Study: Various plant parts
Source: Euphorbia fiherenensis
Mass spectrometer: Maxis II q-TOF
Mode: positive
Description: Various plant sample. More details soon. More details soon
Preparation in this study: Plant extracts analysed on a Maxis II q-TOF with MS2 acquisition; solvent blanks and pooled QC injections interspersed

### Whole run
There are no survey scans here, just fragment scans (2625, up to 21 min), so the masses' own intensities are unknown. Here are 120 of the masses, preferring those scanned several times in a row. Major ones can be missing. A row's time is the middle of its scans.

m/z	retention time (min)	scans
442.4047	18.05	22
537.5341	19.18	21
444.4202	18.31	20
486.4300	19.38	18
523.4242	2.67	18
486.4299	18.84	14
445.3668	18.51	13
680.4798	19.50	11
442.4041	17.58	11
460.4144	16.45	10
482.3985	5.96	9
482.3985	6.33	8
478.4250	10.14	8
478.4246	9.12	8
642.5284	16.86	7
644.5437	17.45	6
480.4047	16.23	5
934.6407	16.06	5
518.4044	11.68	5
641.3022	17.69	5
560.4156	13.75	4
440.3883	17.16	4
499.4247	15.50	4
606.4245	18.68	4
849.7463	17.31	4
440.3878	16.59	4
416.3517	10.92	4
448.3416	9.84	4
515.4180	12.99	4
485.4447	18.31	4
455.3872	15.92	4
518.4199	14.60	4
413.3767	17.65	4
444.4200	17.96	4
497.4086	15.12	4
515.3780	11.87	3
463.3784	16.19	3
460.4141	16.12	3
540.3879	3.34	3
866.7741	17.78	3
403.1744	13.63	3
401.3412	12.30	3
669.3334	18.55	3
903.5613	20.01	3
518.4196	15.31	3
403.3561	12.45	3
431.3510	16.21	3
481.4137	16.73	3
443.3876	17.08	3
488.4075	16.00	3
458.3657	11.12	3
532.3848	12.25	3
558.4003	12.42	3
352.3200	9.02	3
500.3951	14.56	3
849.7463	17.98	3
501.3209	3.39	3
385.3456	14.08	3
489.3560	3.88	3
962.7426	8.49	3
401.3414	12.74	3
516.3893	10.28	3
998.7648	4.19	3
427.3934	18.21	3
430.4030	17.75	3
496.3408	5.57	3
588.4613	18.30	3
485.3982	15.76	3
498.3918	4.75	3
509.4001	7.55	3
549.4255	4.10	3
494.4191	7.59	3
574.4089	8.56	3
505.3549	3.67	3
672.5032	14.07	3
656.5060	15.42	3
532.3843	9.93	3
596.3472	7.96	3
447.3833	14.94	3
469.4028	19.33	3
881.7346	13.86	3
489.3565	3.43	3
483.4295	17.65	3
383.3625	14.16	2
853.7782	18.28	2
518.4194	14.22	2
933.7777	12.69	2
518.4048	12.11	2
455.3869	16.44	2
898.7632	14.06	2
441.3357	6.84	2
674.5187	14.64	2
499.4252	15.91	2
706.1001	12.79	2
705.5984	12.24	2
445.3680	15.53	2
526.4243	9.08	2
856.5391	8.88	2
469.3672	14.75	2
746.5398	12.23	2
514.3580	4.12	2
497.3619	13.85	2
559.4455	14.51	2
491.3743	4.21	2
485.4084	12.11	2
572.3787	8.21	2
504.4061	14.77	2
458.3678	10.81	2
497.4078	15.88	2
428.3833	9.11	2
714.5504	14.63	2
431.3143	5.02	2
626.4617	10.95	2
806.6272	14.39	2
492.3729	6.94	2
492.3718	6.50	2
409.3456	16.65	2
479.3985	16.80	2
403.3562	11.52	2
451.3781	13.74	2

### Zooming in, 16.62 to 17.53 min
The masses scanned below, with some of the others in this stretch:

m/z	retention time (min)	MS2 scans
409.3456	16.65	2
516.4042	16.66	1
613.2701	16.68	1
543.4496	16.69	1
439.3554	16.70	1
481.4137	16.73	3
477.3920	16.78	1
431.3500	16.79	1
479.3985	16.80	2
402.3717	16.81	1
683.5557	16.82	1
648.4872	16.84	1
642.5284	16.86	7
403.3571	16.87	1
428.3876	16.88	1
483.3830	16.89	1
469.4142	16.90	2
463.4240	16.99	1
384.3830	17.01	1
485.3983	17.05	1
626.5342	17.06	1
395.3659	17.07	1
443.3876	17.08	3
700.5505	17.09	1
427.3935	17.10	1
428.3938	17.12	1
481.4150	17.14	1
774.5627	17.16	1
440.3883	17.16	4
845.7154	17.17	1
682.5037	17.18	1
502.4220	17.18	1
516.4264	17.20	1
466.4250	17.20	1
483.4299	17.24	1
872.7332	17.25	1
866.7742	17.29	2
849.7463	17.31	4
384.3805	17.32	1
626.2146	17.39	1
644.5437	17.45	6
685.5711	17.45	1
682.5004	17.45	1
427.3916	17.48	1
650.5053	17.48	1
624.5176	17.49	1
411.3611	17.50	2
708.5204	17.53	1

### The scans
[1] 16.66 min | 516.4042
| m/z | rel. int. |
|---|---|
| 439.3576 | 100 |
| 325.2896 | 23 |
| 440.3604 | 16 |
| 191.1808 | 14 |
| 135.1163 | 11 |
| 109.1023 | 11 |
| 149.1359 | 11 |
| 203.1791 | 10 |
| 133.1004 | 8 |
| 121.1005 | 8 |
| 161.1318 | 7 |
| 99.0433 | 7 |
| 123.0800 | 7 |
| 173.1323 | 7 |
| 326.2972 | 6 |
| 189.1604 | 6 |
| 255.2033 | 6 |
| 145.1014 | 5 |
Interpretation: Likely formula C32H50O4 ([M+NH4]+, ion C32H54NO4+). Likely class: Prenol lipids.
Fragment ions:
  99.0433 C5H7O2+
  109.1023 C8H13+
  123.0800 C8H11O+
  133.1004 C10H13+
  145.1014 C11H13+
  173.1323 C13H17+
  325.2896 C24H37+
  439.3576 C30H47O2+ (C2H7NO2 lost)

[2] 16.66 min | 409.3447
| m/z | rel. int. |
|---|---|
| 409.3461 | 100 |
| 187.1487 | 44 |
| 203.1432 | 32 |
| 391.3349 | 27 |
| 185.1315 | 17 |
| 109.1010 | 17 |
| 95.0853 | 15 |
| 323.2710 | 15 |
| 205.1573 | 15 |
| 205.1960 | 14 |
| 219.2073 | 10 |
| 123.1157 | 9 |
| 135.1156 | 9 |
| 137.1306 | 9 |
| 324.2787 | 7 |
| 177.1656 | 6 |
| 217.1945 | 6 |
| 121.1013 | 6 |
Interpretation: The ion is C29H45O+.
Fragment ions:
  95.0853 C7H11+
  109.1010 C8H13+
  137.1306 C10H17+
  185.1315 C14H17+
  187.1487 C14H19+
  203.1432 C14H19O+
  205.1573 C14H21O+
  205.1960 C15H25+
  217.1945 C16H25+
  323.2710 C24H35+ (C5H10O lost)
  391.3349 C29H43+ (H2O lost)
  409.3461 C29H45O+ (precursor)

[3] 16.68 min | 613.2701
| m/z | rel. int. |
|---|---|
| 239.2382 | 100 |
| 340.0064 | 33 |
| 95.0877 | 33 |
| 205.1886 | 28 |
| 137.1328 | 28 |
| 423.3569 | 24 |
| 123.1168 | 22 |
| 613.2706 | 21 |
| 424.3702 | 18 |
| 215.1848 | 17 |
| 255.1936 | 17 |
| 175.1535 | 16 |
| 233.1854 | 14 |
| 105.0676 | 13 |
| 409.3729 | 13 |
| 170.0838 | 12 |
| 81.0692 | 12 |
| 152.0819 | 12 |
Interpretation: Low-mass fragments fit 137.1328 C10H17+. Formula: undetermined. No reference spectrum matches.

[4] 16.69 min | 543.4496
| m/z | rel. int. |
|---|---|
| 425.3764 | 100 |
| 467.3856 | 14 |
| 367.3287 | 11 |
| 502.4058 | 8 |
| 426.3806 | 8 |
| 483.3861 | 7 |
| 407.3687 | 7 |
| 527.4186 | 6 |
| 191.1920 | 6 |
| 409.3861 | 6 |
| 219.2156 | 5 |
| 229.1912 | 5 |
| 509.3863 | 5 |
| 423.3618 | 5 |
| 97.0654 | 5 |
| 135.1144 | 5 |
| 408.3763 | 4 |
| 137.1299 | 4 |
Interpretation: The ion is C34H59N2O3+. This ion alone may not settle the call.
Fragment ions:
  97.0654 C6H9O+
  229.1912 C12H25N2O2+
  367.3287 C22H43N2O2+
  407.3687 C30H47+
  409.3861 C30H49+
  467.3856 C32H51O2+ (C2H8N2O lost)
  483.3861 C32H51O3+ (C2H8N2 lost)
  527.4186 C33H55N2O3+ (CH4 lost)

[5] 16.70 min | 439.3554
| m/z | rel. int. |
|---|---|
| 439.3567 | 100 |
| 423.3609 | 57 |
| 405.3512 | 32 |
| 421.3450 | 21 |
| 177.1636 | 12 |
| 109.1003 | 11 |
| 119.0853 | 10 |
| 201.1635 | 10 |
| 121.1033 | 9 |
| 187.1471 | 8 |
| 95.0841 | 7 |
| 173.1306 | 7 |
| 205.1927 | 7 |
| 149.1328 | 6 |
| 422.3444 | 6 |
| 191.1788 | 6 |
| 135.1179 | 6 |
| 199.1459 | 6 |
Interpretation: The ion is C30H47O2+. Likely class: Prenol lipids.
Fragment ions:
  95.0841 C7H11+
  109.1003 C8H13+
  119.0853 C9H11+
  173.1306 C13H17+
  187.1471 C14H19+
  199.1459 C15H19+
  201.1635 C15H21+
  205.1927 C15H25+
  421.3450 C30H45O+ (H2O lost)
  439.3567 C30H47O2+ (precursor)

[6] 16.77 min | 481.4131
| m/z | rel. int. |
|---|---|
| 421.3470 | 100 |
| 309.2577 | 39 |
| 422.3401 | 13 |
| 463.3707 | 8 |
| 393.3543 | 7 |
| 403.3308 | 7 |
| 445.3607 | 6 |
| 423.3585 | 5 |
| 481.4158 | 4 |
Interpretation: Tentative composition C32H53N2O+. This ion alone may not settle the call.
Fragment ions:
  309.2577 C23H33+
  393.3543 C29H45+ (C3H8N2O lost)
  403.3308 C30H43+
  421.3470 C30H45O+ (C2H8N2 lost)
  422.3401 C29H44NO+ (C3H9N lost)
  423.3585 C30H47O+ (C2H6N2 lost)
  481.4158 C32H53N2O+ (precursor)

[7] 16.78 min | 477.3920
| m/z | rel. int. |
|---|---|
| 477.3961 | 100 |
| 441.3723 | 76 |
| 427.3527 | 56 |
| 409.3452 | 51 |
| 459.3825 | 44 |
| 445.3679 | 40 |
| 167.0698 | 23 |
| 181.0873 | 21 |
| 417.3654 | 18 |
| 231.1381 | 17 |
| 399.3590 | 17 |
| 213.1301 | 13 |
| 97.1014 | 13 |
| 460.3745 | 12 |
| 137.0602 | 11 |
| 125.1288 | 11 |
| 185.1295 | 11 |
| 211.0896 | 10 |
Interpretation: Likely formula C30H52O4 ([M+H]+, ion C30H53O4+). Likely class: Prenol lipids.
Fragment ions:
  97.1014 C7H13+
  137.0602 C8H9O2+
  167.0698 C9H11O3+
  181.0873 C10H13O3+
  231.1381 C15H19O2+
  399.3590 C28H47O+ (C2H6O3 lost)
  409.3452 C29H45O+
  427.3527 C29H47O2+
  441.3723 C30H49O2+ (2 H2O lost)
  445.3679 C29H49O3+ (CH4O lost)
  459.3825 C30H51O3+ (H2O lost)
  477.3961 C30H53O4+ (precursor)

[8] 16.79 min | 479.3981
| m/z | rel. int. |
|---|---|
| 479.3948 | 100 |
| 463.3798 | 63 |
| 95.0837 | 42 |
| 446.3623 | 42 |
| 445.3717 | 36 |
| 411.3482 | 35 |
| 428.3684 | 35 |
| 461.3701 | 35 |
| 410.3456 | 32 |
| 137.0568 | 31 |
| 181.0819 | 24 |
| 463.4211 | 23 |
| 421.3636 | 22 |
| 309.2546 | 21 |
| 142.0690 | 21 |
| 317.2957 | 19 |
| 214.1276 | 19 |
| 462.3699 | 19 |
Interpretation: Tentative composition C30H53O4+. The selected precursor is its M+2 isotope peak.

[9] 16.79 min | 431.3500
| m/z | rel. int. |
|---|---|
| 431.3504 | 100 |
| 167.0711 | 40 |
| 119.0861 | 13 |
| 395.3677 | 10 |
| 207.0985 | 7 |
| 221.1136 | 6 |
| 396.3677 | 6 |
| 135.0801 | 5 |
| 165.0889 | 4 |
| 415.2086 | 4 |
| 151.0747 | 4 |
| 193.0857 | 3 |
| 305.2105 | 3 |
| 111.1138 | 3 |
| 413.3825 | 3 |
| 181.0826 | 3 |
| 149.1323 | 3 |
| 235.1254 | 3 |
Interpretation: Likely formula C28H46O3 ([M+H]+, ion C28H47O3+). A better scan would help confirm this.
Ranked candidates for C28H46O3 [M+H]+:
  0.23 CC(=CCC1=C(O)C(C)=C(C)C(=O)C1=O)CCCC(C)CCCC(C)CCCC(C)C
  0.17 CC1=C(C)C2=C(CCC(C)(CCCC(C)CCCC(C)CCCC(C)C)O2)C(=O)C1=O
  0.03 2-hexadecyl-2,7,8-trimethyl-3,4-dihydrochromene-5,6-dione, CCCCCCCCCCCCCCCCC1(C)CCC2=C(O1)C(C)=C(C)C(=O)C2=O
  0.57 something else
Fragment ions:
  119.0861 C9H11+
  135.0801 C9H11O+
  151.0747 C9H11O2+
  165.0889 C10H13O2+
  167.0711 C9H11O3+
  193.0857 C11H13O3+
  305.2105 C19H29O3+
  431.3504 C28H47O3+ (precursor)

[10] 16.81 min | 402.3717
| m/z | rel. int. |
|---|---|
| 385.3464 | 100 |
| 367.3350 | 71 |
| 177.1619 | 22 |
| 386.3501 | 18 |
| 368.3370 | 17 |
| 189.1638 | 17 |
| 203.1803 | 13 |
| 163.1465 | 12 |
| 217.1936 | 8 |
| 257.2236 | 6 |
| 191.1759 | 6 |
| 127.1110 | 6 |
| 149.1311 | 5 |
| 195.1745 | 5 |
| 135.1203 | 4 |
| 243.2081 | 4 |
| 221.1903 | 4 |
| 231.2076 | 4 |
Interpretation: The ion is C27H48NO+. Likely class: Steroids and steroid derivatives.
Fragment ions:
  127.1110 C8H15O+
  195.1745 C13H23O+
  217.1936 C16H25+
  221.1903 C15H25O+
  231.2076 C17H27+
  243.2081 C18H27+
  257.2236 C19H29+
  367.3350 C27H43+ (H2O + NH3 lost)
  385.3464 C27H45O+ (NH3 lost)

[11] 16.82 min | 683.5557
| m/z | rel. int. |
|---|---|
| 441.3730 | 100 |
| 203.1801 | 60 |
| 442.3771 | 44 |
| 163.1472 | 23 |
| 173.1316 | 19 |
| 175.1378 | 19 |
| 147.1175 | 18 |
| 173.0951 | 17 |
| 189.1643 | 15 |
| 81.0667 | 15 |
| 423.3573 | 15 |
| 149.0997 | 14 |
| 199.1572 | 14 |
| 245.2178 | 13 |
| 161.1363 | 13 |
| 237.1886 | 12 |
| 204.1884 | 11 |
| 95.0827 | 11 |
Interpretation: Tentative composition C39H75N2O7+. This ion alone may not settle the call.
Fragment ions:
  147.1175 C11H15+
  173.0951 C12H13O+
  173.1316 C13H17+
  423.3573 C25H47N2O3+
  441.3730 C25H49N2O4+

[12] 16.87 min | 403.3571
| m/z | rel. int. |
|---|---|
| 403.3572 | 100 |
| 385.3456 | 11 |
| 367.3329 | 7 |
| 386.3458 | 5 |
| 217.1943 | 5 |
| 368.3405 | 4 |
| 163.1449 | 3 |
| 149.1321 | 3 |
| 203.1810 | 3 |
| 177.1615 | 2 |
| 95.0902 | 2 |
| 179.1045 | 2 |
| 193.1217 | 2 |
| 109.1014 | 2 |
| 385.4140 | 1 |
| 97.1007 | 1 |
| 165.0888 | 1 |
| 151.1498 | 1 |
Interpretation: The ion is C27H47O2+. Likely class: Steroids and steroid derivatives.
Ranked candidates for C27H46O2 [M+H]+:
  0.09 25-Hydroxycholesterol, CC(CCCC(C)(C)O)C1CCC2C3CC=C4CC(O)CCC4(C)C3CCC12C
  0.03 25-hydroxy 3-oxocholestane, CC(CCCC(C)(C)O)C1CCC2C3CCC4CC(=O)CCC4(C)C3CCC12C
  0.88 something else
Fragment ions:
  97.1007 C7H13+
  109.1014 C8H13+
  165.0888 C10H13O2+
  179.1045 C11H15O2+
  193.1217 C12H17O2+
  217.1943 C16H25+
  367.3329 C27H43+ (2 H2O lost)
  385.3456 C27H45O+ (H2O lost)
  403.3572 C27H47O2+ (precursor)

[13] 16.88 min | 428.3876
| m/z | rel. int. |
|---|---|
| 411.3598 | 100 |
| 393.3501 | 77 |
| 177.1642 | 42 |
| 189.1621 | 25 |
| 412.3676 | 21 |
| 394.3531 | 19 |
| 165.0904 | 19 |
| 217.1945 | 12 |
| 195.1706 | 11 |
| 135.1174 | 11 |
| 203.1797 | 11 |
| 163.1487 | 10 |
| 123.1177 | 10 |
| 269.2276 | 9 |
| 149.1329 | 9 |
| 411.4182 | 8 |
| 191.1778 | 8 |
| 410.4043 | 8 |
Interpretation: The ion is C29H50NO+.
Fragment ions:
  217.1945 C16H25+
  269.2276 C20H29+
  393.3501 C29H45+ (H2O + NH3 lost)
  411.3598 C29H47O+ (NH3 lost)

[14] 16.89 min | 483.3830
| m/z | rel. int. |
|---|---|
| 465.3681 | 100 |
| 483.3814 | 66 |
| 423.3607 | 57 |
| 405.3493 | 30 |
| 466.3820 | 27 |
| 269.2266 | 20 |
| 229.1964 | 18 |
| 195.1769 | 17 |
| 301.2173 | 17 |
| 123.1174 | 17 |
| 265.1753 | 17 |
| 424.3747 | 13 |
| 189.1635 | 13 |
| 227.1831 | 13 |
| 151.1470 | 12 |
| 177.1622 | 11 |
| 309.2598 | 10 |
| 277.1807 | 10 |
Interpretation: Likely formula C32H50O3 ([M+H]+, ion C32H51O3+).
Fragment ions:
  151.1470 C11H19+
  229.1964 C17H25+
  269.2266 C20H29+
  277.1807 C17H25O3+
  301.2173 C20H29O2+
  309.2598 C23H33+
  405.3493 C30H45+ (C2H6O3 lost)
  423.3607 C30H47O+ (C2H4O2 lost)
  465.3681 C32H49O2+ (H2O lost)
  483.3814 C32H51O3+ (precursor)

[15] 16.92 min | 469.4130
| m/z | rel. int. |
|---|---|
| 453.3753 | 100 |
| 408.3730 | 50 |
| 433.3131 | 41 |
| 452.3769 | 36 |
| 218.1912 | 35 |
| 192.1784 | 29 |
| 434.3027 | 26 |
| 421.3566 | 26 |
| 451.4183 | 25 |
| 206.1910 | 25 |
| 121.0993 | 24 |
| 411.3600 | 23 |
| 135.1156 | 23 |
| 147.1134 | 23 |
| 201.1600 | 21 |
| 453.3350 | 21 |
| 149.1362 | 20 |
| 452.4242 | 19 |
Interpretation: The ion is C31H53N2O+. This ion alone may not settle the call.

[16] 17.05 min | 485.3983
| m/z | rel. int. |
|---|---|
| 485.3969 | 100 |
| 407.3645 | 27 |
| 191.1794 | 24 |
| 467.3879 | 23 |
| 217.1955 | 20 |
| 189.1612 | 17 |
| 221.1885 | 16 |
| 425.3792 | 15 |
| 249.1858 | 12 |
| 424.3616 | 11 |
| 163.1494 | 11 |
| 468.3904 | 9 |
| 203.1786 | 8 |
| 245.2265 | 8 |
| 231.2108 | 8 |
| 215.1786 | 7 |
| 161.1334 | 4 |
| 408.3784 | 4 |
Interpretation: Likely formula C32H52O3 ([M+H]+, ion C32H53O3+). Likely class: Prenol lipids.
Fragment ions:
  215.1786 C16H23+
  217.1955 C16H25+
  221.1885 C15H25O+
  231.2108 C17H27+
  245.2265 C18H29+
  249.1858 C16H25O2+
  407.3645 C30H47+ (C2H6O3 lost)
  425.3792 C30H49O+ (C2H4O2 lost)
  467.3879 C32H51O2+ (H2O lost)
  485.3969 C32H53O3+ (precursor)

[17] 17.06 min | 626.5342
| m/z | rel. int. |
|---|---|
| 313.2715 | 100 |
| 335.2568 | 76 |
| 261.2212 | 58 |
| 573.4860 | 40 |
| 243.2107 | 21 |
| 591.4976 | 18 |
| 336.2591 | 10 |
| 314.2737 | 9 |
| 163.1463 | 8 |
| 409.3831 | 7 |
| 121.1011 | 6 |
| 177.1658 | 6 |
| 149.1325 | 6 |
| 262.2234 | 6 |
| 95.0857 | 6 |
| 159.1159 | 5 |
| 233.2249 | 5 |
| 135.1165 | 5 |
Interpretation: Tentative composition C37H72NO6+.
Fragment ions:
  95.0857 C7H11+
  159.1159 C12H15+
  233.2249 C17H29+
  243.2107 C18H27+
  261.2212 C18H29O+
  313.2715 C19H37O3+
  335.2568 C21H35O3+
  573.4860 C37H65O4+ (2 H2O + NH3 lost)
  591.4976 C37H67O5+ (H2O + NH3 lost)

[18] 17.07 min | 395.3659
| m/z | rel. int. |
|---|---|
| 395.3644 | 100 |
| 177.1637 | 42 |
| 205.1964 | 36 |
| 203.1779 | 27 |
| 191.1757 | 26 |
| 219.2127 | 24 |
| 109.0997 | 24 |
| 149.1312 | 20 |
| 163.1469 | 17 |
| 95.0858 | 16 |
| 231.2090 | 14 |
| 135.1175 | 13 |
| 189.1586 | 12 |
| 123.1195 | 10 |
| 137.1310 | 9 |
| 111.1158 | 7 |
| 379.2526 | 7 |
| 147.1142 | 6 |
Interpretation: The ion is C29H47+.
Fragment ions:
  95.0858 C7H11+
  109.0997 C8H13+
  111.1158 C8H15+
  137.1310 C10H17+
  205.1964 C15H25+
  219.2127 C16H27+
  231.2090 C17H27+
  395.3644 C29H47+ (precursor)

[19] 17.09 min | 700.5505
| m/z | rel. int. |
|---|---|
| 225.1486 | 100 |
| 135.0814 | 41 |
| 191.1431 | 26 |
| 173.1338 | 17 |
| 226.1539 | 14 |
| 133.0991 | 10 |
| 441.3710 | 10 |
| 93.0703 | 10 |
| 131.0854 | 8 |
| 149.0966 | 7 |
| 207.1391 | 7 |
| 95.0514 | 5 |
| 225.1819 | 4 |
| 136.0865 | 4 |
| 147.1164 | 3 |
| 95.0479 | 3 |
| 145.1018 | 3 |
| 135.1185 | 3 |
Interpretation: Tentative composition C43H74NO6+.
Fragment ions:
  93.0703 C7H9+
  131.0854 C10H11+
  133.0991 C10H13+
  135.0814 C9H11O+
  149.0966 C10H13O+
  173.1338 C13H17+
  191.1431 C13H19O+
  207.1391 C13H19O2+
  225.1486 C13H21O3+
  225.1819 C14H25O2+
  441.3710 C30H49O2+

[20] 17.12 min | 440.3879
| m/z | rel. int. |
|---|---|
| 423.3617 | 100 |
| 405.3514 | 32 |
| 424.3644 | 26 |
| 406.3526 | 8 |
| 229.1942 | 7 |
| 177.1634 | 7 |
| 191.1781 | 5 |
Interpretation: The ion is C30H50NO+.
Fragment ions:
  229.1942 C17H25+
  405.3514 C30H45+ (H2O + NH3 lost)
  423.3617 C30H47O+ (NH3 lost)

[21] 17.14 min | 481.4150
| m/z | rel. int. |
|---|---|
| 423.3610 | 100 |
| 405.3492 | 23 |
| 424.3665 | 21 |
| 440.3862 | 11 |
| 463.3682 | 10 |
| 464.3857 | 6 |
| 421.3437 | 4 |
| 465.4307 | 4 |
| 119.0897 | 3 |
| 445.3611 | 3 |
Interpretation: The ion is C32H53N2O+. This ion alone may not settle the call.
Fragment ions:
  405.3492 C30H45+ (C2H8N2O lost)
  423.3610 C30H47O+ (C2H6N2 lost)
  440.3862 C30H50NO+ (C2H3N lost)
  464.3857 C32H50NO+ (NH3 lost)

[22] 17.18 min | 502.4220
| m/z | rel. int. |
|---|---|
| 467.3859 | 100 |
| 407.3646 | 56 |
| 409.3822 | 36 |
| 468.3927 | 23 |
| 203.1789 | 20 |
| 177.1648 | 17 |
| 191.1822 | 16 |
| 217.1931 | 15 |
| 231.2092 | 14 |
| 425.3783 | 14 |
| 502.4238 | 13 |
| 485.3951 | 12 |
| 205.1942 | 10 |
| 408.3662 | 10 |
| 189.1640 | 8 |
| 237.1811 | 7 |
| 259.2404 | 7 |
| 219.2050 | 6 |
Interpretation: Tentative composition C32H56NO3+.
Ranked candidates for C32H52O3 [M+NH4]+:
  0.15 Betulin 28-acetate, C=C(C)C1CCC2(COC(C)=O)CCC3(C)C(CCC4C5(C)CCC(O)C(C)(C)C5CCC43C)C12
  0.85 something else
Fragment ions:
  205.1942 C15H25+
  217.1931 C16H25+
  231.2092 C17H27+
  259.2404 C19H31+
  407.3646 C30H47+
  409.3822 C30H49+ (C2H7NO3 lost)
  425.3783 C30H49O+ (C2H7NO2 lost)
  467.3859 C32H51O2+ (H2O + NH3 lost)
  485.3951 C32H53O3+ (NH3 lost)
  502.4238 C32H56NO3+ (precursor)

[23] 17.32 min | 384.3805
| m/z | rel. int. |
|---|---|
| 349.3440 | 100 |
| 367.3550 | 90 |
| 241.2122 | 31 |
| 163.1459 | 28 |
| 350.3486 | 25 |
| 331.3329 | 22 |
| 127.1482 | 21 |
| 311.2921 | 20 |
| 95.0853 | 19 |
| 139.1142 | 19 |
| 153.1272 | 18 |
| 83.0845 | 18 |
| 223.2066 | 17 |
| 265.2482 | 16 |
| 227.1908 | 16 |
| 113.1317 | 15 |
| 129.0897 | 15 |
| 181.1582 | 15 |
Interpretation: Tentative composition C24H50NO2+.
Fragment ions:
  83.0845 C6H11+
  95.0853 C7H11+
  113.1317 C8H17+
  127.1482 C9H19+
  129.0897 C7H13O2+
  153.1272 C10H17O+
  181.1582 C12H21O+
  311.2921 C20H39O2+ (C4H11N lost)
  331.3329 C24H43+ (2 H2O + NH3 lost)
  349.3440 C24H45O+ (H2O + NH3 lost)
  367.3550 C24H47O2+ (NH3 lost)

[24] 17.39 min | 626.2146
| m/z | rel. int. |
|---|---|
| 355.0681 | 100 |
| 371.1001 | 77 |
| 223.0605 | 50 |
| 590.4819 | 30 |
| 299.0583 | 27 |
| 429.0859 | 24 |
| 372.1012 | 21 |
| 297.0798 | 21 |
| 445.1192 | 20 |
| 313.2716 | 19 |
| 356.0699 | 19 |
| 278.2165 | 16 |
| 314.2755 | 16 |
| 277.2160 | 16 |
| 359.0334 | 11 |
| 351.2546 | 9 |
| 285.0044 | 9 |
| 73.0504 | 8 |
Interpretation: Reads as siloxane background ion.

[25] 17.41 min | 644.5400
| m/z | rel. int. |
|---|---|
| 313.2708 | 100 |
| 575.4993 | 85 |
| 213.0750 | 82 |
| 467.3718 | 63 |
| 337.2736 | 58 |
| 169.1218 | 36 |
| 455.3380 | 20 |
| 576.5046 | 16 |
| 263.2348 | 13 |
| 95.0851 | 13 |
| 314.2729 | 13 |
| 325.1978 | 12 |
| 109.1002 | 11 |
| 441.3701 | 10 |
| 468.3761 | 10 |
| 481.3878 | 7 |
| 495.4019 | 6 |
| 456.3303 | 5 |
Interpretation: Tentative composition C37H74NO7+.
Fragment ions:
  95.0851 C7H11+
  109.1002 C8H13+
  169.1218 C10H17O2+
  213.0750 C10H13O5+
  263.2348 C18H31O+
  313.2708 C19H37O3+
  337.2736 C21H37O3+

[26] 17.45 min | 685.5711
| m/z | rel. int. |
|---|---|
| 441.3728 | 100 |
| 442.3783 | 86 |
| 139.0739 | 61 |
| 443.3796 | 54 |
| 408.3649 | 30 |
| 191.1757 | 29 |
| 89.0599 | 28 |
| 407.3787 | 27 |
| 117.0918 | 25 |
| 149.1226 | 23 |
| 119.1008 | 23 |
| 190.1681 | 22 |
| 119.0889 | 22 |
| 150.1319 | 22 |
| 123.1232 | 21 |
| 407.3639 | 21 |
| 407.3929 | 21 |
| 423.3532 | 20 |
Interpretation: Tentative composition C39H77N2O7+. This ion alone may not settle the call.
Fragment ions:
  117.0918 C6H13O2+
  139.0739 C8H11O2+
  407.3639 C25H47N2O2+
  423.3532 C25H47N2O3+
  441.3728 C25H49N2O4+
  443.3796 C25H51N2O4+

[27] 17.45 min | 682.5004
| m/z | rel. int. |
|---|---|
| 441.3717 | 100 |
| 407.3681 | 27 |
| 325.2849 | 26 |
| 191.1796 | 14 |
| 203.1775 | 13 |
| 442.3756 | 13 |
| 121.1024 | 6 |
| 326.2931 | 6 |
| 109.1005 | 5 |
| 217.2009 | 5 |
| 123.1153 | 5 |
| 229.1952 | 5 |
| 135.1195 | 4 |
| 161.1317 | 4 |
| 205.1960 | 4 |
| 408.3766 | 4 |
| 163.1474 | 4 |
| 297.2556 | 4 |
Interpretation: Likely formula C42H64O6 ([M+NH4]+, ion C42H68NO6+).
Fragment ions:
  109.1005 C8H13+
  229.1952 C17H25+
  325.2849 C24H37+
  407.3681 C30H47+
  441.3717 C30H49O2+

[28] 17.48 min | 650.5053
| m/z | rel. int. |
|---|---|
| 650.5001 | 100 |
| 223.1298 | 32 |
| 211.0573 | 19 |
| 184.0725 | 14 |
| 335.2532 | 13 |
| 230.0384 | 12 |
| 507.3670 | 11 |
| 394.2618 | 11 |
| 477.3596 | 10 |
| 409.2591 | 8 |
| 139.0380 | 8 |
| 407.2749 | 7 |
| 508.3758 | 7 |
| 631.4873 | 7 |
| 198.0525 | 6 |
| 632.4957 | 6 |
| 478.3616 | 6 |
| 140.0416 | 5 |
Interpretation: Precursor loses H2O to 632.4957. Formula: undetermined. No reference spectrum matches.

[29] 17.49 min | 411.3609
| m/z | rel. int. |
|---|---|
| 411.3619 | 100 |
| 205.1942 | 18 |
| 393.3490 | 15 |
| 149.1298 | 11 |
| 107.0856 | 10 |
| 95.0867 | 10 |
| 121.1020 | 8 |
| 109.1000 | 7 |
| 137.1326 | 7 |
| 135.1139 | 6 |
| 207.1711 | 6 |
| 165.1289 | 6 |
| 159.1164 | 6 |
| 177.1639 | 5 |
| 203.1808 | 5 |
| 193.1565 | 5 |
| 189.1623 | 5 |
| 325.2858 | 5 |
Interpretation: Likely formula C29H46O ([M+H]+, ion C29H47O+).
Ranked candidates for C29H46O [M+H]+:
  0.19 CC1CCC2(C)CCC3(C)C(=CCC4C5(C)CCC(=O)C(C)C5CCC43C)C2C1C
  0.06 CC1(C)CCC2(C)CCC3(C)C4=CCC5C(C)(C)C(=O)CCC5(C)C4CCC3C2C1
  0.05 CC1C(=O)CCC2C3=CCC4(C)C5CC(C)(C)CCC5(C)CCC4(C)C3CCC12C
  0.70 something else
Fragment ions:
  95.0867 C7H11+
  107.0856 C8H11+
  109.1000 C8H13+
  137.1326 C10H17+
  159.1164 C12H15+
  165.1289 C11H17O+
  193.1565 C13H21O+
  205.1942 C15H25+
  325.2858 C24H37+ (C5H10O lost)
  393.3490 C29H45+ (H2O lost)
  411.3619 C29H47O+ (precursor)

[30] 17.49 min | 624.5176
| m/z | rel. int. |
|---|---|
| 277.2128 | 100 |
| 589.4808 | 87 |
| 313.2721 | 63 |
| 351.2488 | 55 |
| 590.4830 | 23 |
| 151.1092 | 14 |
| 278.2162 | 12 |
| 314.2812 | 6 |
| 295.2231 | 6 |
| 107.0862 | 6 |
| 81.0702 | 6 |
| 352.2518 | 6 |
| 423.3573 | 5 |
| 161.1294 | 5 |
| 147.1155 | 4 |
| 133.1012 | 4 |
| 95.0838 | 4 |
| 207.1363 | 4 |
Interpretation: Likely formula C37H66O6 ([M+NH4]+, ion C37H70NO6+). Likely class: Glycerolipids.
Fragment ions:
  81.0702 C6H9+
  95.0838 C7H11+
  107.0862 C8H11+
  133.1012 C10H13+
  147.1155 C11H15+
  207.1363 C13H19O2+
  277.2128 C18H29O2+
  295.2231 C18H31O3+
  313.2721 C19H37O3+
  351.2488 C21H35O4+
  589.4808 C37H65O5+ (H2O + NH3 lost)

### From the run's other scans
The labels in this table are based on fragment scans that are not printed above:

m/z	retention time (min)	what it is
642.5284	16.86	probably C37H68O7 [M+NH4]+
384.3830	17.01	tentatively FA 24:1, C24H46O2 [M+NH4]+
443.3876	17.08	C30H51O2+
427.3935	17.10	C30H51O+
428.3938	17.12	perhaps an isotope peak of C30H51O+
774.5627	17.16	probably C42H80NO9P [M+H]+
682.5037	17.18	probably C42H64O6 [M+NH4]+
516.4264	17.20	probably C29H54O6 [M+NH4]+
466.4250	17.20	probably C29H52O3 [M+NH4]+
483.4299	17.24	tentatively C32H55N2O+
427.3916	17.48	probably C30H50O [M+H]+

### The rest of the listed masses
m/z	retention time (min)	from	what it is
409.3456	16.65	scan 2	C29H45O+
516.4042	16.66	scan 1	probably C32H50O4 [M+NH4]+
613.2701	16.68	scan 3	unknown
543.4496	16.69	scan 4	probably C34H59N2O3+
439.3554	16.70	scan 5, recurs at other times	C30H47O2+ (perhaps background, or a peak's tail)
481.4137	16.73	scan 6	tentatively C32H53N2O+
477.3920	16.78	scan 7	probably C30H52O4 [M+H]+
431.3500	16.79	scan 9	probably C28H46O3 [M+H]+
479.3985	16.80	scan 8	perhaps an isotope peak of C30H53O4+
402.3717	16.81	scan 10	C27H48NO+
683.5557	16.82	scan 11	tentatively C39H75N2O7+
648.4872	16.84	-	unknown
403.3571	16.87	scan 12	C27H47O2+
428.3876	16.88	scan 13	C29H50NO+
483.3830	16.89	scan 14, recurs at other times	probably C32H50O3 [M+H]+ (perhaps background, or a peak's tail)
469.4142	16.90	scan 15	probably C31H53N2O+
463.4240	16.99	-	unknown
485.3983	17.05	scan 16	probably C32H52O3 [M+H]+
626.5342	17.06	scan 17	tentatively C37H72NO6+
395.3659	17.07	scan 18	C29H47+
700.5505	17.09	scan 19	tentatively C43H74NO6+
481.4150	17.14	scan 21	probably C32H53N2O+
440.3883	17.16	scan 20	C30H50NO+
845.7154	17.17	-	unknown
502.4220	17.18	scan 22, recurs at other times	tentatively C32H56NO3+ (perhaps background, or a peak's tail)
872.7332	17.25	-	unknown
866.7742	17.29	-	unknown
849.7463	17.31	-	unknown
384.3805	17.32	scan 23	tentatively C24H50NO2+
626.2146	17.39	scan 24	probably a siloxane background ion
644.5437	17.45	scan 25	tentatively C37H74NO7+
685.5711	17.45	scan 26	tentatively C39H77N2O7+
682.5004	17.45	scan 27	probably C42H64O6 [M+NH4]+
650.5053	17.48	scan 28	unknown
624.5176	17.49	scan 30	probably C37H66O6 [M+NH4]+
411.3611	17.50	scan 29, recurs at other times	probably C29H46O [M+H]+ (perhaps background, or a peak's tail)
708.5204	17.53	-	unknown